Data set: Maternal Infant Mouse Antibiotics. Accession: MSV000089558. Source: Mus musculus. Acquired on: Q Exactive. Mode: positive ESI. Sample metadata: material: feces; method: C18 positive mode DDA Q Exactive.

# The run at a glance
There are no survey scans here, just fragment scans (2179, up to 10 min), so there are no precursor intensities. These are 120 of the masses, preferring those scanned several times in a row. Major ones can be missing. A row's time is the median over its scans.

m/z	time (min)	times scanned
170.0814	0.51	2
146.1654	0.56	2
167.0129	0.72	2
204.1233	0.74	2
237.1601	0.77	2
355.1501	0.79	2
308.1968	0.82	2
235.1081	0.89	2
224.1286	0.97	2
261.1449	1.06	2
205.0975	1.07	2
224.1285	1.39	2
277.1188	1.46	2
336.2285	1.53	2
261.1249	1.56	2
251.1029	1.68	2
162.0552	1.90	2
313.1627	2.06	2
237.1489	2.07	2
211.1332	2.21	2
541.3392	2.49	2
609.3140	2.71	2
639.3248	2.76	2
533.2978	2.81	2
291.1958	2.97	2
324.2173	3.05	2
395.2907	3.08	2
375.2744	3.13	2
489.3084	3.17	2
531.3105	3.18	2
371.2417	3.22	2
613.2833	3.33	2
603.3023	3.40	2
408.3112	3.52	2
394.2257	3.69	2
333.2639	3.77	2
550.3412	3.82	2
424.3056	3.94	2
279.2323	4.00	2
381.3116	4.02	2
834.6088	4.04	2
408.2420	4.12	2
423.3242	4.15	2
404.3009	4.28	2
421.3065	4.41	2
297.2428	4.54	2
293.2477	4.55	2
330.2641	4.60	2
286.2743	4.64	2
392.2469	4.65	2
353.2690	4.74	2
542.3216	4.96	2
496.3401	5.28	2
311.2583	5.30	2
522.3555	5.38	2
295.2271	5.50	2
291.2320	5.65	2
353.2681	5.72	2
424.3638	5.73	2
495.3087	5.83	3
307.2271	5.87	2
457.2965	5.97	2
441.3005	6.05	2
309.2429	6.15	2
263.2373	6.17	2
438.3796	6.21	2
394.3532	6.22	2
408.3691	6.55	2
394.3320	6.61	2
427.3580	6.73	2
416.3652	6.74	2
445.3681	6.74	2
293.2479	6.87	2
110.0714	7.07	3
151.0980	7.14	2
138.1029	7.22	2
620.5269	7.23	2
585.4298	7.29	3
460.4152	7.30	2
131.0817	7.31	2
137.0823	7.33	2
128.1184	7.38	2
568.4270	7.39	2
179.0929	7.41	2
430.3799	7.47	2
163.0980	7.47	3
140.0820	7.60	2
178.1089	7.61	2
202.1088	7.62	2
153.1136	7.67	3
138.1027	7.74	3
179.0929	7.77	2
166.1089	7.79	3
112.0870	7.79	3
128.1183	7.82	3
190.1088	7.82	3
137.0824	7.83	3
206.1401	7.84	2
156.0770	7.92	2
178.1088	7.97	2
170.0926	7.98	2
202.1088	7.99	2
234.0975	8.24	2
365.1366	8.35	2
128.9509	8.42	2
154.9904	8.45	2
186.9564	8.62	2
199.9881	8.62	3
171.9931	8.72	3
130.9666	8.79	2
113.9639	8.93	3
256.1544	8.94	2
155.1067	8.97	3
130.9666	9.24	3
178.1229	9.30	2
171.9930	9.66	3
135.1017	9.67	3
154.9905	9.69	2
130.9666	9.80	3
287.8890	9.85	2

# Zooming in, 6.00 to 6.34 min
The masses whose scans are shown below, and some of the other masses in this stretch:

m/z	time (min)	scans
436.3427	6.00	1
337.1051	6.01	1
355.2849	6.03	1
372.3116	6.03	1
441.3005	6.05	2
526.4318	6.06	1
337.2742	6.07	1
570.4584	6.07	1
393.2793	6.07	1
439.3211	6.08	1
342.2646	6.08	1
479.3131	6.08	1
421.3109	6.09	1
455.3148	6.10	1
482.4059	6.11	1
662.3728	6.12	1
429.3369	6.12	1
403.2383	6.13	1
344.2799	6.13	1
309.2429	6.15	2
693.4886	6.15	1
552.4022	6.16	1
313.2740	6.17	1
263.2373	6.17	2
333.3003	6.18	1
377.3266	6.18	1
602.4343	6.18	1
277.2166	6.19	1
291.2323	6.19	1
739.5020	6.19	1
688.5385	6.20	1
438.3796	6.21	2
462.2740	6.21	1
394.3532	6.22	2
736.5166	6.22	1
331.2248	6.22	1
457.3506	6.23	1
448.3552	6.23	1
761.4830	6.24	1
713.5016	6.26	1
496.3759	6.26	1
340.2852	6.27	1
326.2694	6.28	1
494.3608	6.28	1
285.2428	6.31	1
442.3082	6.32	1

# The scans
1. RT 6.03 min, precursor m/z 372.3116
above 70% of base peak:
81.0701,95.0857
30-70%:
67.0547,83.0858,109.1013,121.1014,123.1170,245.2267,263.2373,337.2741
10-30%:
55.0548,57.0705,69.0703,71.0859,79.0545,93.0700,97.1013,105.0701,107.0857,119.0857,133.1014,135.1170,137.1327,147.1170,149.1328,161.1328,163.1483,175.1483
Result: [M+NH4]+ of MG 18:2, C21H38O4; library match, given at the level the spectrum supports.

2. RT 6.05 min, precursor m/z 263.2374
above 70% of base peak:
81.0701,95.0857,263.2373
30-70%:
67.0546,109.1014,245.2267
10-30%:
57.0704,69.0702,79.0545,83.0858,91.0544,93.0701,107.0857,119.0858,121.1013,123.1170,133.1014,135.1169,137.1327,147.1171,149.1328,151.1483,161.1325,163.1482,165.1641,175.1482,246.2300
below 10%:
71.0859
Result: Ion formula C18H31O+; adduct and structure open. Likely class: Fatty Acyls.

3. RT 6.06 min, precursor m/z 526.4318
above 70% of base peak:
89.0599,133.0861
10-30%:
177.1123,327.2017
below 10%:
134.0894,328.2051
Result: C27H60NO8+; most likely C27H56O8 as [M+NH4]+. No structure assigned.
Candidates for C27H56O8 [M+NH4]+, with the chance of each:
CCCCCCCCCCCCCOCCOCCOCCOCCOCCOCCOCCO (19%)
CCCCCCCCCCCC(C)OCCOCCOCCOCCOCCOCCOCCO (in silico) (10%)
something else (71%)

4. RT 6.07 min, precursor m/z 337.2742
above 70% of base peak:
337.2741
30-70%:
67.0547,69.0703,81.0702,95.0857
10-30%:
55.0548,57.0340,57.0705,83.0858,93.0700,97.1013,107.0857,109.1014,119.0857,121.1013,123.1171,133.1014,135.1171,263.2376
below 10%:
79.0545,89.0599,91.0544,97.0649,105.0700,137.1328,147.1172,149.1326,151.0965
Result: Comes out with scan 1, and the two masses fit one molecule, C21H38O4, as [M+NH4]+ there and [M+H-H2O]+ here. So this ion is probably C21H37O3+.

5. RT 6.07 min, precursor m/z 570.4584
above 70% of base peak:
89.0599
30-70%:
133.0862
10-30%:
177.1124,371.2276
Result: C29H64NO9+; most likely C29H60O9 as [M+NH4]+. No structure assigned. Likely class: Organooxygen compounds.
Candidates for C29H60O9 [M+NH4]+, with the chance of each:
CCCCCCCCCCCC(C)OCCOCCOCCOCCOCCOCCOCCOCCO (26%)
CCCCCCCCCCCCCOCCOCCOCCOCCOCCOCCOCCOCCO (14%)
CCCCCCCCCCC(CC)OCCOCCOCCOCCOCCOCCOCCOCCO (in silico) (4%)
CCCCCCC(CCCCCC)OCCOCCOCCOCCOCCOCCOCCOCCO (in silico) (3%)
something else (53%)

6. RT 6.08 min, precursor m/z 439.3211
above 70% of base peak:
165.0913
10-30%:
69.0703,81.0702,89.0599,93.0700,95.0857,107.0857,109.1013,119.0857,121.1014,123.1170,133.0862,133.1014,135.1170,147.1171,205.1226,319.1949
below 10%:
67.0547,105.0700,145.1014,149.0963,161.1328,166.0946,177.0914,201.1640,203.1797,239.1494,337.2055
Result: Ion formula C29H43O3+; adduct and structure open. Likely class: Prenol lipids.
Candidates, with the chance of each:
CC(=CCCC(C)=CCCC1(C)CCc2c(C)c(O)c(C)c(C)c2O1)CCC=C(CO)CO as [M+H-H2O]+ (15%)
CC(=CCCC(C)=CCCC1(C)CCc2c(C)c(O)c(C)c(C)c2O1)CCC=C1COC1 as [M+H]+ (4%)
CC(=CCCC(C)=CCCC(C)(O)CCc1c(C)c(O)c(C)c(C)c1O)CCC=C1COC1 as [M+H-H2O]+ (4%)
something else (77%)

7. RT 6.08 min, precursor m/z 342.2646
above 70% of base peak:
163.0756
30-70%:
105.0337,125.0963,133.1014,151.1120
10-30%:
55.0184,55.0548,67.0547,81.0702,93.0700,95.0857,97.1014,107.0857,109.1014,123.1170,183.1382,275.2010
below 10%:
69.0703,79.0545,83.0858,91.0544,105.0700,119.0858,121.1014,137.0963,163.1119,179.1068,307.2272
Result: Ion formula C19H36NO4+; adduct and structure open.

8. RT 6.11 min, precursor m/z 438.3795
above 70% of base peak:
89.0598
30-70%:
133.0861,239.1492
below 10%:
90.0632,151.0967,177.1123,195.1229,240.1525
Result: C23H52NO6+; most likely C23H48O6 as [M+NH4]+. No structure assigned. Likely class: Organooxygen compounds.
Candidates for C23H48O6 [M+NH4]+, with the chance of each:
2-[2-[2-[2-(2-tridecoxyethoxy)ethoxy]ethoxy]ethoxy]ethanol, CCCCCCCCCCCCCOCCOCCOCCOCCOCCO (14%)
CCCCCCCCCCCC(C)OCCOCCOCCOCCOCCO (in silico) (9%)
CCCCCCCC(CCCCC)OCCOCCOCCOCCOCCO (3%)
something else (74%)

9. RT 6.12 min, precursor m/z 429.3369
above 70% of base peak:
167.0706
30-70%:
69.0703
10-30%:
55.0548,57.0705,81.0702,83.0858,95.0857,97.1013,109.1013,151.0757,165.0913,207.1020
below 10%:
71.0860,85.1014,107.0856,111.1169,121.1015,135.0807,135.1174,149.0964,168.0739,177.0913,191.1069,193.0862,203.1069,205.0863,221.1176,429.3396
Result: Ion formula C28H45O3+; adduct and structure open. Likely class: Prenol lipids.

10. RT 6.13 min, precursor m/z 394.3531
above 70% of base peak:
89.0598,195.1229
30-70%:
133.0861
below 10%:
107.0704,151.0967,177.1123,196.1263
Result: C21H48NO5+; most likely C21H44O5 as [M+NH4]+. No structure assigned.
Candidates for C21H44O5 [M+NH4]+, with the chance of each:
2-[2-[2-(2-tridecoxyethoxy)ethoxy]ethoxy]ethanol, CCCCCCCCCCCCCOCCOCCOCCOCCO (13%)
2-[2-[2-(2-tridecan-7-yloxyethoxy)ethoxy]ethoxy]ethanol, CCCCCCC(CCCCCC)OCCOCCOCCOCCO (6%)
CCCCCCCCCCCC(C)OCCOCCOCCOCCO (in silico) (4%)
something else (77%)

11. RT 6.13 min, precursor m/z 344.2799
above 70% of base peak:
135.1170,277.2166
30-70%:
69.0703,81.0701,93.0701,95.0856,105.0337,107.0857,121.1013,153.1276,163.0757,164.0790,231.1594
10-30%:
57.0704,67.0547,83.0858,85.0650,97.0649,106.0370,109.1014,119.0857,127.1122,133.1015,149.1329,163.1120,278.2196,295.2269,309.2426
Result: C19H38NO4+; most likely C19H34O4 as [M+NH4]+. No structure assigned.

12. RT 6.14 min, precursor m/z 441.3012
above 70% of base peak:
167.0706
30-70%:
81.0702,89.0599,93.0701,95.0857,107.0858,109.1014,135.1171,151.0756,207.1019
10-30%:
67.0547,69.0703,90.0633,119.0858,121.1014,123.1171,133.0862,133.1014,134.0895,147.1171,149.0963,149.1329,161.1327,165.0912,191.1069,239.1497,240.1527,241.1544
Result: Ion formula C28H41O4+; adduct and structure open. Likely class: Prenol lipids.

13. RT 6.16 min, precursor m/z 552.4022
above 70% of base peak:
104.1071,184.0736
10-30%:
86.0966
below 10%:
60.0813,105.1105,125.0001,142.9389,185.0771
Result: LPC 20:0, C28H58NO7P, [M+H]+; lysophosphatidylcholine by its class-specific fragments.

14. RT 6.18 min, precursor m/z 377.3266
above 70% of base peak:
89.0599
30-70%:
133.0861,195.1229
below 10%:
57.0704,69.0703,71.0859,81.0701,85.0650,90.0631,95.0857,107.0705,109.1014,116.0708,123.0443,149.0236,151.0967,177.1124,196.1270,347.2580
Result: Comes out with scan 10, and the two masses fit one molecule, C21H44O5, as [M+NH4]+ there and [M+H]+ here. [M+H]+ of C21H44O5; a weak lead is 2-[2-[2-(2-tridecoxyethoxy)ethoxy]ethoxy]ethanol, CCCCCCCCCCCCCOCCOCCOCCOCCO or something close to it. Likely class: Organooxygen compounds.

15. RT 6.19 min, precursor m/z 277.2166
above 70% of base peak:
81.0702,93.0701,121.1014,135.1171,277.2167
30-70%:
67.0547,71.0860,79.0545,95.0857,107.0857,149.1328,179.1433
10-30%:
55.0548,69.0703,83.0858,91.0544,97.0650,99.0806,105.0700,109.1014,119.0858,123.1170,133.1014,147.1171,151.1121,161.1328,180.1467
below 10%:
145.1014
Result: Ion formula C18H29O2+; adduct and structure open.

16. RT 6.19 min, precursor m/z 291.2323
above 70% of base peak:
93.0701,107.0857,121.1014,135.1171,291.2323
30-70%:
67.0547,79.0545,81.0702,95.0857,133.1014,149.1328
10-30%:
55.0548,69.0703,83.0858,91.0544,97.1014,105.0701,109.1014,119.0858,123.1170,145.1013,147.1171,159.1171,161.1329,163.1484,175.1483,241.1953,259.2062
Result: Comes out with scan 11, and together they fit one molecule, C19H34O4, as [M+NH4]+ there and [M+H-2H2O]+ here. That would make the ion C19H31O2+.

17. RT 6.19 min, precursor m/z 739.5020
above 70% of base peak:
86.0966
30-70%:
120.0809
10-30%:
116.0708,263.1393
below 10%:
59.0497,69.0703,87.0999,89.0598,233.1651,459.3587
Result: C42H67N4O7+; most likely C42H66N4O7 as [M+H]+. No structure assigned. Likely class: Carboxylic acids and derivatives.
Candidates for C42H66N4O7 [M+H]+, with the chance of each:
CCCCCC=CCC=CCCCCCCCC(=O)NC(C(=O)NC(C(=O)NC(Cc1ccccc1)C(=O)N1CCCC1C(=O)O)C(C)CC)C(C)O (in silico) (18%)
something else (82%)

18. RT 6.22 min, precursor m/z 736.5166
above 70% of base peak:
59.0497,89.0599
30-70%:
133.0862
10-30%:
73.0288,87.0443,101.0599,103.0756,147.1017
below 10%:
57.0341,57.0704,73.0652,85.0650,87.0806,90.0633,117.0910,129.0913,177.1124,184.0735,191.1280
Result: Fragments with one fitting formula: 133.0862 C6H13O3+, 103.0756 C5H11O2+, 89.0599 C4H9O2+, 87.0443 C4H7O2+, 59.0497 C3H7O+. Often a marker: 133.0862 (polyethylene glycol unit), 89.0599 (polyethylene glycol unit); isomers are possible.

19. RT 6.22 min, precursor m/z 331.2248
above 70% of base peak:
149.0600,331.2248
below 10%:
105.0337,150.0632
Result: Ion formula C19H32NaO3+; adduct and structure open. This ion alone may not settle the call.

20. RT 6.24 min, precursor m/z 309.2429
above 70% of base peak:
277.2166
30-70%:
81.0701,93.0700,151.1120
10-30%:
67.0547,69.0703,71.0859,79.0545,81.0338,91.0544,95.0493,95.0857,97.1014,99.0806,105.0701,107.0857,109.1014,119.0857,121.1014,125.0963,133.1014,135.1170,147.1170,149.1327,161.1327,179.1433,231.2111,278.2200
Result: Comes out with scan 11, and together they fit one molecule, C19H34O4, as [M+NH4]+ there and [M+H-H2O]+ here. So this ion is probably C19H33O3+.

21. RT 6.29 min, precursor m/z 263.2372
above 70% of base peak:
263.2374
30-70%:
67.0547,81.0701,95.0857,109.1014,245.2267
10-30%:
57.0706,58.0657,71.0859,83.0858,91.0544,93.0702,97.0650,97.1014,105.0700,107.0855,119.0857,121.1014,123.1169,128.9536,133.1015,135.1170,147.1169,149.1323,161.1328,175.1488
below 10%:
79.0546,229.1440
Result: Ion formula C18H31O+; adduct and structure open. Likely class: Fatty Acyls.

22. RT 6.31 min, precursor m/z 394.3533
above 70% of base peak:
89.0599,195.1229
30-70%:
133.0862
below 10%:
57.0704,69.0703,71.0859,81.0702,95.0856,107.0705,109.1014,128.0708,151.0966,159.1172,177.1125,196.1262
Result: Elutes with scan 14, and the two masses fit one molecule, C21H44O5, as [M+H]+ there and [M+NH4]+ here. So this ion is probably C21H48NO5+.
Candidates for C21H44O5 [M+NH4]+, with the chance of each:
2-[2-[2-(2-tridecoxyethoxy)ethoxy]ethoxy]ethanol, CCCCCCCCCCCCCOCCOCCOCCOCCO (13%)
2-[2-[2-(2-tridecan-7-yloxyethoxy)ethoxy]ethoxy]ethanol, CCCCCCC(CCCCCC)OCCOCCOCCOCCO (6%)
CCCCCCCCCCCC(C)OCCOCCOCCOCCO (in silico) (4%)
something else (77%)

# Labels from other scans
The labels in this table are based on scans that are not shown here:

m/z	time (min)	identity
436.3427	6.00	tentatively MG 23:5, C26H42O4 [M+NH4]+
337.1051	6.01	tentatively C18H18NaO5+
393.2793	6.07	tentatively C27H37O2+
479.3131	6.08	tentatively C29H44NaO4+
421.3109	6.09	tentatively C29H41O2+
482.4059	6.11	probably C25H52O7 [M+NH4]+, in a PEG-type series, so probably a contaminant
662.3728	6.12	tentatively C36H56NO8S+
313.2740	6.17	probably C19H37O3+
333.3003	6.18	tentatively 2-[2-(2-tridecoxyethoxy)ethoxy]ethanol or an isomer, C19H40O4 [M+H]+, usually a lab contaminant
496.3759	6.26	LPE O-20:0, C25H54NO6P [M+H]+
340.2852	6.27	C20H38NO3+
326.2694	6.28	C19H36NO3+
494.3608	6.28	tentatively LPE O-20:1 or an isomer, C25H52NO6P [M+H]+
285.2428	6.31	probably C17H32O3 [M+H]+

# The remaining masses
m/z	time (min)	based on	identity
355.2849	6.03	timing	probably [M+H]+ of the molecule that gives 372.3116 (putatively MG 18:2)
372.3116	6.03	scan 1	putatively MG 18:2, C21H38O4 [M+NH4]+
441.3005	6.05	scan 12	C28H41O4+
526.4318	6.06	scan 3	probably C27H56O8 [M+NH4]+, in a PEG-type series, so probably a contaminant
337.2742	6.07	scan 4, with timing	probably [M+H-H2O]+ of the molecule that gives 372.3116 (putatively MG 18:2)
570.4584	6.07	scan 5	probably C29H60O9 [M+NH4]+, in a PEG-type series, so probably a contaminant
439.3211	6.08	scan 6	C29H43O3+
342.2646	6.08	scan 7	C19H36NO4+
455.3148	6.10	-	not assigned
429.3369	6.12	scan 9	C28H45O3+
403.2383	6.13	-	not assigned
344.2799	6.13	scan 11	probably C19H34O4 [M+NH4]+
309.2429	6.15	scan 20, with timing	probably [M+H-H2O]+ of the molecule that gives 344.2799 (C19H34O4)
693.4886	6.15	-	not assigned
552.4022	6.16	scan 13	LPC 20:0, C28H58NO7P [M+H]+
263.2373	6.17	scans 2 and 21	C18H31O+
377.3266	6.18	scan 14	tentatively 2-[2-[2-(2-tridecoxyethoxy)ethoxy]ethoxy]ethanol or an isomer, C21H44O5 [M+H]+, usually a lab contaminant
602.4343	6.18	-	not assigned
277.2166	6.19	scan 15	C18H29O2+
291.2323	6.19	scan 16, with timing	probably [M+H-2H2O]+ of the molecule that gives 344.2799 (C19H34O4)
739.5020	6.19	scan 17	probably C42H66N4O7 [M+H]+
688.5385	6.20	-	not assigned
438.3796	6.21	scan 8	probably C23H48O6 [M+NH4]+, in a PEG-type series, so probably a contaminant
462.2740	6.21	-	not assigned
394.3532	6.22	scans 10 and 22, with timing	probably [M+NH4]+ of the molecule that gives 377.3266 (C21H44O5), usually a lab contaminant
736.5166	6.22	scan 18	not assigned
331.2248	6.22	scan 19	probably C19H32NaO3+
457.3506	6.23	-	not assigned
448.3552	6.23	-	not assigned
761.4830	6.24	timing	probably [M+Na]+ of the molecule that gives 739.5020 (C42H66N4O7)
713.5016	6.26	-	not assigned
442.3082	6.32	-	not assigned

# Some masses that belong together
- At 6.03 min, 3 masses probably come from one molecule, putatively MG 18:2 (C21H38O4): 372.3116 [M+NH4]+, 355.2849 [M+H]+ and 337.2742 [M+H-H2O]+.
- At 6.13 min, 3 masses probably come from one molecule, C19H34O4: 344.2799 [M+NH4]+, 309.2429 [M+H-H2O]+ and 291.2323 [M+H-2H2O]+.
- At 6.18 min, 2 masses probably come from one molecule, tentatively 2-[2-[2-(2-tridecoxyethoxy)ethoxy]ethoxy]ethanol or an isomer (C21H44O5), usually a lab contaminant: 377.3266 [M+H]+ and 394.3532 [M+NH4]+.
- At 6.19 min, 2 masses probably come from one molecule, C42H66N4O7: 739.5020 [M+H]+ and 761.4830 [M+Na]+.